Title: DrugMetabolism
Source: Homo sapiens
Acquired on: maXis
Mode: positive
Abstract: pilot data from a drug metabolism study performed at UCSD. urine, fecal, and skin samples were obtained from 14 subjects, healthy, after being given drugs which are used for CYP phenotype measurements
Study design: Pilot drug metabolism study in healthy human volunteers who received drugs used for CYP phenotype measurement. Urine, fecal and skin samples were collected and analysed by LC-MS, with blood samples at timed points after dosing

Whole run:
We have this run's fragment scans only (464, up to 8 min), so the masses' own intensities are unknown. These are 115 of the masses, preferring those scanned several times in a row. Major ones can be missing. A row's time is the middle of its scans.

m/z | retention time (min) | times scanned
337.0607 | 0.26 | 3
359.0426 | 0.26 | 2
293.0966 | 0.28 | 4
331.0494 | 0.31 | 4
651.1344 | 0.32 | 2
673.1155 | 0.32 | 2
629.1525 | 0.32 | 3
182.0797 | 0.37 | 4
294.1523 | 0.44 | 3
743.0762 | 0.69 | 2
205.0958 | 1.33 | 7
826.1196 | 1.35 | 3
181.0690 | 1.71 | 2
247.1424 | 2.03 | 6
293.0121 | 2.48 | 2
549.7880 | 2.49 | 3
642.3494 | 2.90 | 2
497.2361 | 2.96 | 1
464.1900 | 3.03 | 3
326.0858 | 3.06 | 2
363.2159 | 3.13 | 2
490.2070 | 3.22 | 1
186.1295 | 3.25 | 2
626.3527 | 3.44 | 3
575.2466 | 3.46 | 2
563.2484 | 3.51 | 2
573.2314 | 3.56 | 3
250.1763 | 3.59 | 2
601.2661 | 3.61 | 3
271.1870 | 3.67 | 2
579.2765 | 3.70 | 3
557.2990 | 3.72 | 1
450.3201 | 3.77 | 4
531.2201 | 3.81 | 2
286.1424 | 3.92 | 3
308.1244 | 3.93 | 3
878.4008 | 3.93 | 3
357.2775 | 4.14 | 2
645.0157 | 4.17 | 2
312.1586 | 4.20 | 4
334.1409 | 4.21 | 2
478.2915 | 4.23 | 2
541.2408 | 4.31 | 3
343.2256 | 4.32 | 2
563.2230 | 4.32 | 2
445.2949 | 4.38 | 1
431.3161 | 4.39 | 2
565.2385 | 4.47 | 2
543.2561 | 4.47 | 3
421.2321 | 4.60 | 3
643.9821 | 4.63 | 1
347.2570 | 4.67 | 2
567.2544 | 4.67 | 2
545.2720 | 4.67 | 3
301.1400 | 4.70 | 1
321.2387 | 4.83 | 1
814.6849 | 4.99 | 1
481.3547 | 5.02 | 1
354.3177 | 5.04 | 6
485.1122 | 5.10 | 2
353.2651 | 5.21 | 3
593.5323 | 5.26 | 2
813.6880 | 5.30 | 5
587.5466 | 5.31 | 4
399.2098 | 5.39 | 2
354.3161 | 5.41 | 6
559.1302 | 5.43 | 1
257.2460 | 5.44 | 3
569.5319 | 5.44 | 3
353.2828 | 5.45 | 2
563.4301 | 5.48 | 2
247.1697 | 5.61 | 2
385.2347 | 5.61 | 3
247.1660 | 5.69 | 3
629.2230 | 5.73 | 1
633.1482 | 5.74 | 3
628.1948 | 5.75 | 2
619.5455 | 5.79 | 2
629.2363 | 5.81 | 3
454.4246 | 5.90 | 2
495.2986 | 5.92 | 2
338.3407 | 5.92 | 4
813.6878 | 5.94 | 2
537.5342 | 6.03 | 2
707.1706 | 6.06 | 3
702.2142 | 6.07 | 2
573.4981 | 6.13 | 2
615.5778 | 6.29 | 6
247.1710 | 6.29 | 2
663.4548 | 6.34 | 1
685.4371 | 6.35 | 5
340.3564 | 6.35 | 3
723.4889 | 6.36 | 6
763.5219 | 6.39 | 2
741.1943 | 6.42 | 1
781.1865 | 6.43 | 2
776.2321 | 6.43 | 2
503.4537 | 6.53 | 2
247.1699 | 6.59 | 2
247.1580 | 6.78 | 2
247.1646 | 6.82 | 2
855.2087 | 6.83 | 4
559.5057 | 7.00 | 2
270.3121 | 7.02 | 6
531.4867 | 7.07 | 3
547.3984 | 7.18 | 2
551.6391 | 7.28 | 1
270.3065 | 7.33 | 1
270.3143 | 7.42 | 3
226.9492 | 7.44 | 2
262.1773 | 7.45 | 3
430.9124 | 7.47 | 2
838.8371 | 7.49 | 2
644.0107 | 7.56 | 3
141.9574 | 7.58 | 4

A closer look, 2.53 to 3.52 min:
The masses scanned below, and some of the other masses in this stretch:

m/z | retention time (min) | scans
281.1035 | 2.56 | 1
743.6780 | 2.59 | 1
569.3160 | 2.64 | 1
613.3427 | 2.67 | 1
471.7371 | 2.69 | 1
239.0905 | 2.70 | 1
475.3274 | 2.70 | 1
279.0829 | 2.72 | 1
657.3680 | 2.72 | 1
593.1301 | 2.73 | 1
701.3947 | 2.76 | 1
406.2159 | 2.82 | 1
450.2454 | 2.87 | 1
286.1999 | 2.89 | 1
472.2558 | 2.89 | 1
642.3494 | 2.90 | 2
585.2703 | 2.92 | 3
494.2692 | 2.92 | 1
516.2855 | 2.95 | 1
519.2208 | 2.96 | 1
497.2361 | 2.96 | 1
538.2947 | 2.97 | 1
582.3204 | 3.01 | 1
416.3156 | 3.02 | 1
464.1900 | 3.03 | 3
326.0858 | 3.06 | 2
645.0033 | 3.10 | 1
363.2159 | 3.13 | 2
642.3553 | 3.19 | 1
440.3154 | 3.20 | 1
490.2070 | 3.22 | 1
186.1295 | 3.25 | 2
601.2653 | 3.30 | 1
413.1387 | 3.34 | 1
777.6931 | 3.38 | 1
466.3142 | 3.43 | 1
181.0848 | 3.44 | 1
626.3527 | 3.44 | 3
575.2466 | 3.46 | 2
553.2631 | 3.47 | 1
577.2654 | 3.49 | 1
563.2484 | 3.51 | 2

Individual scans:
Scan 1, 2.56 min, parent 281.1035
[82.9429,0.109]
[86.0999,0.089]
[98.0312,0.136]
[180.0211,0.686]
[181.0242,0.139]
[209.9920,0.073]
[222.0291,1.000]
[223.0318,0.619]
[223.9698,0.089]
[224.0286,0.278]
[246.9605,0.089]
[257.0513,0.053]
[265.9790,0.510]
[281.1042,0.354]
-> Ion formula probably C14H18ClN2O2+. A better scan would help confirm this.

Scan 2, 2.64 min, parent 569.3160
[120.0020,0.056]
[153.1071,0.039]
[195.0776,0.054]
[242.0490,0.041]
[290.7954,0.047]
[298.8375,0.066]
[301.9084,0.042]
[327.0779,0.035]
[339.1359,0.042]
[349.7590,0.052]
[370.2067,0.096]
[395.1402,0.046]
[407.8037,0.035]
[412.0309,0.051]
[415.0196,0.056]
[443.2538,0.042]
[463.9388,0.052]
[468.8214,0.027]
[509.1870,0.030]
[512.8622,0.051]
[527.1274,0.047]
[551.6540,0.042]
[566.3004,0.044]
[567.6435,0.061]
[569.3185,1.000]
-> Ion formula probably C24H50NaO13+. Another ion of the same compound would help confirm this.

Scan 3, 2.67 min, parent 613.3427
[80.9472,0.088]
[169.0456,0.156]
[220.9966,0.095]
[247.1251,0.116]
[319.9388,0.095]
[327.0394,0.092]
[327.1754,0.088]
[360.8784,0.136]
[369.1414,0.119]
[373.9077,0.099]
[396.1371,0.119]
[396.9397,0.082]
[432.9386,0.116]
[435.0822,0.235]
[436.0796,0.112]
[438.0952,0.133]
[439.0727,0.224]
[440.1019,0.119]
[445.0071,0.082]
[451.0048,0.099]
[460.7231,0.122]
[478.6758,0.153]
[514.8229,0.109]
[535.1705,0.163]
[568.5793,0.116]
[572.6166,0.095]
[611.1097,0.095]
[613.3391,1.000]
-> Ion formula probably C26H54NaO14+. Another ion of the same compound would help confirm this. Some main peaks are unassigned, so the spectrum may be mixed.

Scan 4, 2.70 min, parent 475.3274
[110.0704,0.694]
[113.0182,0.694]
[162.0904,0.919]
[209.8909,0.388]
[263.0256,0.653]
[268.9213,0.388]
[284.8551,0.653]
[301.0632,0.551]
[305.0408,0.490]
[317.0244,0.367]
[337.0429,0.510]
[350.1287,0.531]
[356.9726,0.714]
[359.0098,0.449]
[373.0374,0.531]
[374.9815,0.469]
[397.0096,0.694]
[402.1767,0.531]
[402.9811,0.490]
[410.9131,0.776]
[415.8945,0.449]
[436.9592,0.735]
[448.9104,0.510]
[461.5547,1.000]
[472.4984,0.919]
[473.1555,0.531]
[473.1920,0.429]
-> Ion formula probably C24H44N4NaO4+. Another ion of the same compound would help confirm this.

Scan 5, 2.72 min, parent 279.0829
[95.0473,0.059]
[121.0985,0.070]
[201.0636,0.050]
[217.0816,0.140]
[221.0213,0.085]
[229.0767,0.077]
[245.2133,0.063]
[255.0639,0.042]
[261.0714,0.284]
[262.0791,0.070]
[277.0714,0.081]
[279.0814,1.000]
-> Ion formula probably C12H16NaO6+. A better scan would help confirm this. Confidence 0.69.
Annotated peaks: 217.0816: C11H14NaO3+ | 261.0714: C12H14NaO5+ | 279.0814: C12H16NaO6+ (precursor)

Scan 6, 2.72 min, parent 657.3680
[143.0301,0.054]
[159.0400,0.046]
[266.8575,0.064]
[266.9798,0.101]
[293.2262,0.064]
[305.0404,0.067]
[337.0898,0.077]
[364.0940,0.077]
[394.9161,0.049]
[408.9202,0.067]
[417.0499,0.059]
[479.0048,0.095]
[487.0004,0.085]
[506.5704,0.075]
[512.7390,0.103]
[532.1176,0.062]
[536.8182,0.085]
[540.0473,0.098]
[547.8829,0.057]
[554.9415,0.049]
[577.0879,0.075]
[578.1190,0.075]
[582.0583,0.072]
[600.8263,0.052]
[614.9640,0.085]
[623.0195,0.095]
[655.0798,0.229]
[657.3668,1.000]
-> Ion formula probably C28H58NaO15+. Another ion of the same compound would help confirm this.

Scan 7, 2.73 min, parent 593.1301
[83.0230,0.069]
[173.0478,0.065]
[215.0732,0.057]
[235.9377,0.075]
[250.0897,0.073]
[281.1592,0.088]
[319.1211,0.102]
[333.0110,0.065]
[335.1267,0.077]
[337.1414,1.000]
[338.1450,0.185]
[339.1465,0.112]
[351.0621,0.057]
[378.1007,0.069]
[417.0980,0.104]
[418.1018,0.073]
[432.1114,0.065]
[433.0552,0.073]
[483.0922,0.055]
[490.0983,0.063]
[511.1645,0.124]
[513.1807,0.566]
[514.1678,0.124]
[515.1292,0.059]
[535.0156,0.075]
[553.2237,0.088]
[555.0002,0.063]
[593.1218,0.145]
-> Ion formula probably C25H30NaO13S+. A better scan would help confirm this. Confidence 0.73.
Annotated peaks: 351.0621: C18H16NaO4S+ | 515.1292: C24H28NaO9S+ | 593.1218: C25H30NaO13S+ (precursor)

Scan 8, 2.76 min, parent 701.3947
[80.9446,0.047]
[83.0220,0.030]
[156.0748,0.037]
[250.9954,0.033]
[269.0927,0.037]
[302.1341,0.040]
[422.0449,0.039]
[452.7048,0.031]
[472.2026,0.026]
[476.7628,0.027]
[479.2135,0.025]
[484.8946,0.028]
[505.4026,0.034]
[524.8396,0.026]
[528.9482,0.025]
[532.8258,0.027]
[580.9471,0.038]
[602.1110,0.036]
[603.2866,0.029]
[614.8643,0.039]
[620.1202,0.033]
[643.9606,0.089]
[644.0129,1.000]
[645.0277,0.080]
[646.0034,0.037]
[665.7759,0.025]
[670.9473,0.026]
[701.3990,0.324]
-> Ion formula probably C30H62NaO16+. Another ion of the same compound would help confirm this. Some main peaks are unassigned, so the spectrum may be mixed.

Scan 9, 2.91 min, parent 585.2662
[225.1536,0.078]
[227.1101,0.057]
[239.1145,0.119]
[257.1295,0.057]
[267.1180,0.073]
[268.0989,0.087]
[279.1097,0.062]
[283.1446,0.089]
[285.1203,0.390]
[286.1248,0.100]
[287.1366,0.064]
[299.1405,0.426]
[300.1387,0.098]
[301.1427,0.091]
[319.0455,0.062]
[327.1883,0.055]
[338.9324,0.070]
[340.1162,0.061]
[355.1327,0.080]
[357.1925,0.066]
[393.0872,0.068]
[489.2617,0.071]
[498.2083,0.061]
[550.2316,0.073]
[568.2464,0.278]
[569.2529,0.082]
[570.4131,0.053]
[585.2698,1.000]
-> Ion formula probably C33H37N4O6+. A better scan would help confirm this. Confidence 0.84.
Annotated peaks: 225.1536: C7H21N4O4+ | 267.1180: C21H15+ | 300.1387: C21H18NO+ | 327.1883: C16H27N2O5+ | 340.1162: C19H18NO5+ | 355.1327: C24H19O3+ | 550.2316: C33H32N3O5+ | 568.2464: C33H34N3O6+ | 585.2698: C33H37N4O6+ (precursor)

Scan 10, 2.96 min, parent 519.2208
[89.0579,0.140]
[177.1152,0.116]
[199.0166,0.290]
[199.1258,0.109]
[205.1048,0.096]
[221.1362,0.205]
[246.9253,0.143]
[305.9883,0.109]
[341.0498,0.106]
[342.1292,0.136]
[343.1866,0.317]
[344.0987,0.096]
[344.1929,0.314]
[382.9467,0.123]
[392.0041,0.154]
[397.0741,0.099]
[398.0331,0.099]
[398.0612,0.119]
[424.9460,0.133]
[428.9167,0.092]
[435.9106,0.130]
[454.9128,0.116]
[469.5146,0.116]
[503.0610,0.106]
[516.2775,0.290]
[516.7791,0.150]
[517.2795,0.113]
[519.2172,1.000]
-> Ion formula probably C25H36NaO10+. A better scan would help confirm this.

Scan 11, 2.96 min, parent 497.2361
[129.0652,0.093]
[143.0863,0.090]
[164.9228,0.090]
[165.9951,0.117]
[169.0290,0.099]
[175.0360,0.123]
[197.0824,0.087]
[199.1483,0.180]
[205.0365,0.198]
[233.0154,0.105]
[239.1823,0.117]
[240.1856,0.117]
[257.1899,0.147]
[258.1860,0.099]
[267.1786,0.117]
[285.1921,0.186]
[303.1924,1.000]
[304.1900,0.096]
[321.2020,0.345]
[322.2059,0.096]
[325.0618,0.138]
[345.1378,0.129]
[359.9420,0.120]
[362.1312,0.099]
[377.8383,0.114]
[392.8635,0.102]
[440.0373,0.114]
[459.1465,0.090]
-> Ion formula probably C25H37O10+. A better scan would help confirm this. Confidence 0.79.
Annotated peaks: 143.0863: C11H11+ | 199.1483: C15H19+ | 257.1899: C18H25O+ | 267.1786: C12H27O6+ | 303.1924: C19H27O3+ | 321.2020: C19H29O4+

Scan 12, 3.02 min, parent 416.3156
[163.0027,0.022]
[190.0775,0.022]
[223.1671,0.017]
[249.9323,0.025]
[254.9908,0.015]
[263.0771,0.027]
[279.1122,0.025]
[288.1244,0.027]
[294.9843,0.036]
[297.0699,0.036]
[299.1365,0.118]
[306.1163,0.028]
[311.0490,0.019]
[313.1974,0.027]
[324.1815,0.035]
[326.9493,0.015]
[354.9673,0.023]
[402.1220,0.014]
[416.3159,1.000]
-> Ion formula probably C26H42NO3+. A better scan would help confirm this.

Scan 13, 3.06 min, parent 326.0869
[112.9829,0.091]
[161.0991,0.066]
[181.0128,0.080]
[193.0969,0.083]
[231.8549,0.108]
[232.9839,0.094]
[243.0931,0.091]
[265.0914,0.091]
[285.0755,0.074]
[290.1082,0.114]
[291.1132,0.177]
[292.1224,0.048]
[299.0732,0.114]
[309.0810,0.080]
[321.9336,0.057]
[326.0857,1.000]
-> Likely Midazolam, Cc1ncc2n1-c1ccc(Cl)cc1C(c1ccccc1F)=NC2 (C18H13ClFN3, [M+H]+).

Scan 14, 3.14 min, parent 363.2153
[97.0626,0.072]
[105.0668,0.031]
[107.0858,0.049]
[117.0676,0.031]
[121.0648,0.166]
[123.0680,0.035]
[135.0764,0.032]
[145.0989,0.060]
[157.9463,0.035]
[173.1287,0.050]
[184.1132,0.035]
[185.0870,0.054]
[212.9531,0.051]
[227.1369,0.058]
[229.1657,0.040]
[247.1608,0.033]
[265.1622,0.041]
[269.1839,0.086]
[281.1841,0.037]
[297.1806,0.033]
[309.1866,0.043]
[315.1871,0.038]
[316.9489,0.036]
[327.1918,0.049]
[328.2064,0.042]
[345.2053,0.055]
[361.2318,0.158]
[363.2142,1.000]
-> Likely formula C21H30O5 ([M+H]+, ion C21H31O5+).

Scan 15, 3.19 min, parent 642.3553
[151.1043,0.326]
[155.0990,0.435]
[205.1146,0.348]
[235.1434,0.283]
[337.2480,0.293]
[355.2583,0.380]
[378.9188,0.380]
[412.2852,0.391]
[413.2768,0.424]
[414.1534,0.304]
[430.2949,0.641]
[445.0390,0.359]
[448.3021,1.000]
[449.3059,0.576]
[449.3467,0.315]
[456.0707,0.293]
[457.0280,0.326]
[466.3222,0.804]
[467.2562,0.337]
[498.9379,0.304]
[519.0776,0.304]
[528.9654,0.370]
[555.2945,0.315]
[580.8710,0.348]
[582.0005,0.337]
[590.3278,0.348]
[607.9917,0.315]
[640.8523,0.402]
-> Ion formula probably C32H52NO12+. A better scan would help confirm this. Some main peaks are unassigned, so the spectrum may be mixed.

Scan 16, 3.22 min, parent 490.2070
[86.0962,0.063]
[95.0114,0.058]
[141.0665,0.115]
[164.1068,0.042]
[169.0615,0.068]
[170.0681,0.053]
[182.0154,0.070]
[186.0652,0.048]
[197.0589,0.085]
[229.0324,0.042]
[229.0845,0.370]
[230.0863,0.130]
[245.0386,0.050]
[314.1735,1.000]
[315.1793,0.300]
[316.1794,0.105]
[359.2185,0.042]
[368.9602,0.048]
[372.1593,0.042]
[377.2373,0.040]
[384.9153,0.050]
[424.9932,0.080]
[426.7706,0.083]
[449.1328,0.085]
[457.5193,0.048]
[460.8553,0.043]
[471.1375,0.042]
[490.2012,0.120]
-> Likely formula C25H31NO9 ([M+H]+, ion C25H32NO9+). Confidence 0.81. Class: Organooxygen compounds. A better scan would help confirm this.
Chance of each structure for C25H31NO9 [M+H]+: COc1cc(C=CC=CC=CC(=O)N2CCCCC2)ccc1OC1OC(C(=O)O)C(O)C(O)C1O (in silico) 10% | not listed 90%
Annotated peaks: 86.0962: C5H12N+ | 95.0114: C5H3O2+ | 164.1068: C10H14NO+ | 197.0589: C13H9O2+ | 229.0324: C9H9O7+ | 229.0845: C14H13O3+ | 314.1735: C19H24NO3+ | 359.2185: C22H31O4+ | 372.1593: C24H22NO3+ | 490.2012: C25H32NO9+ (precursor)

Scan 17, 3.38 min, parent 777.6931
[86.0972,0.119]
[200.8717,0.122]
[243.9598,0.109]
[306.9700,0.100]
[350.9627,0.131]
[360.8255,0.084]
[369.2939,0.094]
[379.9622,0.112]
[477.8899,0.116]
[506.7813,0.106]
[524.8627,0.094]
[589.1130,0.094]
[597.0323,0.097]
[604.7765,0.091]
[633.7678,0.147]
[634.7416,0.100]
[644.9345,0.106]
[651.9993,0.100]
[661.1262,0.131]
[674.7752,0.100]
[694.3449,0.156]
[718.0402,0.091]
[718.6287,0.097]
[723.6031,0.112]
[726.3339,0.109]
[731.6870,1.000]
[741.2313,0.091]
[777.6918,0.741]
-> Precursor loses CH2O2 to 731.6870. Low-mass fragments fit 86.0972 C5H12N+.

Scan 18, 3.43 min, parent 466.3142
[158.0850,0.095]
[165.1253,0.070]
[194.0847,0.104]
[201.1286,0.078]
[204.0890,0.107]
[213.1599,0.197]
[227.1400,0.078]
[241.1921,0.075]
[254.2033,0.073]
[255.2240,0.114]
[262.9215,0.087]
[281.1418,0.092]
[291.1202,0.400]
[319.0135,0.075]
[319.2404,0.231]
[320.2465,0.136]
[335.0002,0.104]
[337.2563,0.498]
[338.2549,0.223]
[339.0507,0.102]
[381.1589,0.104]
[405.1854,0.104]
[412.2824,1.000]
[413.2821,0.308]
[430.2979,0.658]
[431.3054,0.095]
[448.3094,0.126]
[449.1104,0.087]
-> Tentatively glycocholic acid, CC(CCC(=O)NCC(=O)O)C1CCC2C3C(O)CC4CC(O)CCC4(C)C3CC(O)C12C or a related isomer (C26H43NO6, [M+H]+). Confidence 0.53. Class: Steroids and steroid derivatives.
Chance of each structure for C26H43NO6 [M+H]+: glycocholic acid, CC(CCC(=O)NCC(=O)O)C1CCC2C3C(O)CC4CC(O)CCC4(C)C3CC(O)C12C 11% | glycohyocholic acid, CC(CCC(=O)NCC(=O)O)C1CCC2C3C(O)C(O)C4CC(O)CCC4(C)C3CCC12C 6% | CC(CCC(=O)NCC(=O)O)C1CCC2C3(O)CCC4CC(O)CCC4(C)C3CC(O)C12C 5% | CC(CCC(=O)NCC(=O)O)C1CCC2C3CC(O)C4(O)CC(O)CCC4(C)C3CCC12C 3% | not listed 75%
Annotated peaks: 165.1253: C11H17O+ | 201.1286: C14H17O+ | 227.1400: C16H19O+ | 241.1921: C18H25+ | 319.2404: C24H31+ | 337.2563: C17H37O6+ | 338.2549: C16H36NO6+ | 412.2824: C26H38NO3+ | 430.2979: C26H40NO4+

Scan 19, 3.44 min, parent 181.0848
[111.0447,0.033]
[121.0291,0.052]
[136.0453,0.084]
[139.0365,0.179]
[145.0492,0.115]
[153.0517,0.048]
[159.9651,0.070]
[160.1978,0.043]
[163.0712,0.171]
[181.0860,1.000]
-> The ion is C10H13O3+. A better scan would help confirm this.

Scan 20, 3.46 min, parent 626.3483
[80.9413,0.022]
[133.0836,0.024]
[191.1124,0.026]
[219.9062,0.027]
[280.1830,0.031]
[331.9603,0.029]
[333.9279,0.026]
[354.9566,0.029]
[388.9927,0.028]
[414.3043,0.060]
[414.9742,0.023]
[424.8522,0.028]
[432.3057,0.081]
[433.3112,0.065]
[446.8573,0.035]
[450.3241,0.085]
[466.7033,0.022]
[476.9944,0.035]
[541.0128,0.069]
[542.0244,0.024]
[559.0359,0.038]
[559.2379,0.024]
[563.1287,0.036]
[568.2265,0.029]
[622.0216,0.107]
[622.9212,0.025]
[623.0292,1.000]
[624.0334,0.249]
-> Ion formula probably C32H52NO11+. A better scan would help confirm this. Some main peaks are unassigned, so the spectrum may be mixed.

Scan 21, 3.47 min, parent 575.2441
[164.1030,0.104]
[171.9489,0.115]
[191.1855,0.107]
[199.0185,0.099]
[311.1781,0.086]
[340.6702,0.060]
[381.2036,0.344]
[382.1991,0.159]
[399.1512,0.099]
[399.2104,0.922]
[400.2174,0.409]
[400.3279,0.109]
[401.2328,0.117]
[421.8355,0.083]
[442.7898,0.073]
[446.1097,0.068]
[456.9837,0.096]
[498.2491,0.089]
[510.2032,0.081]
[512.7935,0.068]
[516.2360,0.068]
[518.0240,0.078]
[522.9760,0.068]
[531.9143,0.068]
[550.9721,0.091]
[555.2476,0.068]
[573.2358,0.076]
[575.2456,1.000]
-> Ion formula probably C28H40NaO11+. A better scan would help confirm this. Confidence 0.80.
Annotated peaks: 399.2104: C22H32NaO5+ | 575.2456: C28H40NaO11+ (precursor)

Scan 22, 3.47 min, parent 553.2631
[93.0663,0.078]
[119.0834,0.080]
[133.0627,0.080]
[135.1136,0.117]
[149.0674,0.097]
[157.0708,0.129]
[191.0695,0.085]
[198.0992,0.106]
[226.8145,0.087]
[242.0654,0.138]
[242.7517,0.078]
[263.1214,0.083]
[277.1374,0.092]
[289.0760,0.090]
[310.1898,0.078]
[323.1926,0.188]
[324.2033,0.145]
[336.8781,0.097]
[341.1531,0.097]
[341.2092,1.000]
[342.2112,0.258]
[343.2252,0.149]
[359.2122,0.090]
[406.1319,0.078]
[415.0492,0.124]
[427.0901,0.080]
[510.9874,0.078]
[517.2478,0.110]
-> Ion formula probably C28H41O11+. Another ion of the same compound would help confirm this.

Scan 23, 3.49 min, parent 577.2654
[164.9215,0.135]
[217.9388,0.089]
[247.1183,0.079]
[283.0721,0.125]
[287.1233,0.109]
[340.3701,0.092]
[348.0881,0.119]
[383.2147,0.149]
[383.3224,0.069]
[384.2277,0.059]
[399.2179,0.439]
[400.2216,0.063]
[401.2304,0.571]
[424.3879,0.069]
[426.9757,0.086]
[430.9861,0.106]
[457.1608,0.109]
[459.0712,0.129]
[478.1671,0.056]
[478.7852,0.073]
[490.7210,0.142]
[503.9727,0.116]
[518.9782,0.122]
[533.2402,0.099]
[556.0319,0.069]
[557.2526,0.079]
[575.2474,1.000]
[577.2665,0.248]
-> Ion formula probably C28H42NaO11+. A better scan would help confirm this.

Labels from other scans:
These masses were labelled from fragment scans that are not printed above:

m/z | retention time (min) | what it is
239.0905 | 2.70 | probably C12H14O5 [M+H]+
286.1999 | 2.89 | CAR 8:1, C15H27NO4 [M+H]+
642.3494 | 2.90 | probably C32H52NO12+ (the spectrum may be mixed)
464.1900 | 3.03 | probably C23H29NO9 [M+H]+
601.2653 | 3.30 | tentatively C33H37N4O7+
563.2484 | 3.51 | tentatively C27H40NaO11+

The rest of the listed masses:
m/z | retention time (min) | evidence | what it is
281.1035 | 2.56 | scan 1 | tentatively C14H18ClN2O2+
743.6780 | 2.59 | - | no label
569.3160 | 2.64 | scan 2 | tentatively C24H50NaO13+
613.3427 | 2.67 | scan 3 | tentatively C26H54NaO14+ (the spectrum may be mixed)
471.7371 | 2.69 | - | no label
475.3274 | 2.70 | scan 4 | tentatively C24H44N4NaO4+
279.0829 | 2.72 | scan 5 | tentatively C12H16NaO6+
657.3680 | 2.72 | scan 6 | tentatively C28H58NaO15+
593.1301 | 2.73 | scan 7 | tentatively C25H30NaO13S+
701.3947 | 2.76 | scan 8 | tentatively C30H62NaO16+ (the spectrum may be mixed)
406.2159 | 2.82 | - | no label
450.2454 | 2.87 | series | likely an ethoxylated polymer, one of a series 44.026 Da apart in neutral mass
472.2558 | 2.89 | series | likely an ethoxylated polymer, one of a series 44.026 Da apart in neutral mass
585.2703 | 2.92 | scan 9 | tentatively C33H37N4O6+
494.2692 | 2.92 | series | likely an ethoxylated polymer, one of a series 44.026 Da apart in neutral mass
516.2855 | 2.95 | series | likely an ethoxylated polymer, one of a series 44.026 Da apart in neutral mass
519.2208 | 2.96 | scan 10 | tentatively C25H36NaO10+
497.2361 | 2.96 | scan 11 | tentatively C25H37O10+
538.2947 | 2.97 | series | likely an ethoxylated polymer, one of a series 44.026 Da apart in neutral mass
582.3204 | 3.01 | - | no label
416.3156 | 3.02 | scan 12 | tentatively C26H42NO3+
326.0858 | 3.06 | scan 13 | likely Midazolam, C18H13ClFN3 [M+H]+
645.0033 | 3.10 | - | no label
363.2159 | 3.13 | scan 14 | probably C21H30O5 [M+H]+
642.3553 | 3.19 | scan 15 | tentatively C32H52NO12+ (the spectrum may be mixed)
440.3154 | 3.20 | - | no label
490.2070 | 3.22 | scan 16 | probably C25H31NO9 [M+H]+
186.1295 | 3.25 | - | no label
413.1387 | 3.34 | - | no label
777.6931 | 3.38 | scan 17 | no label
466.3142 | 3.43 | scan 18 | tentatively glycocholic acid or an isomer, C26H43NO6 [M+H]+
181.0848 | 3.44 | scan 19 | probably C10H13O3+
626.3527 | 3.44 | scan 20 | tentatively C32H52NO11+ (the spectrum may be mixed)
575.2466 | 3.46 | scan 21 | tentatively C28H40NaO11+
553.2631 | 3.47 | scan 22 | tentatively C28H41O11+
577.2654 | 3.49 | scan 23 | tentatively C28H42NaO11+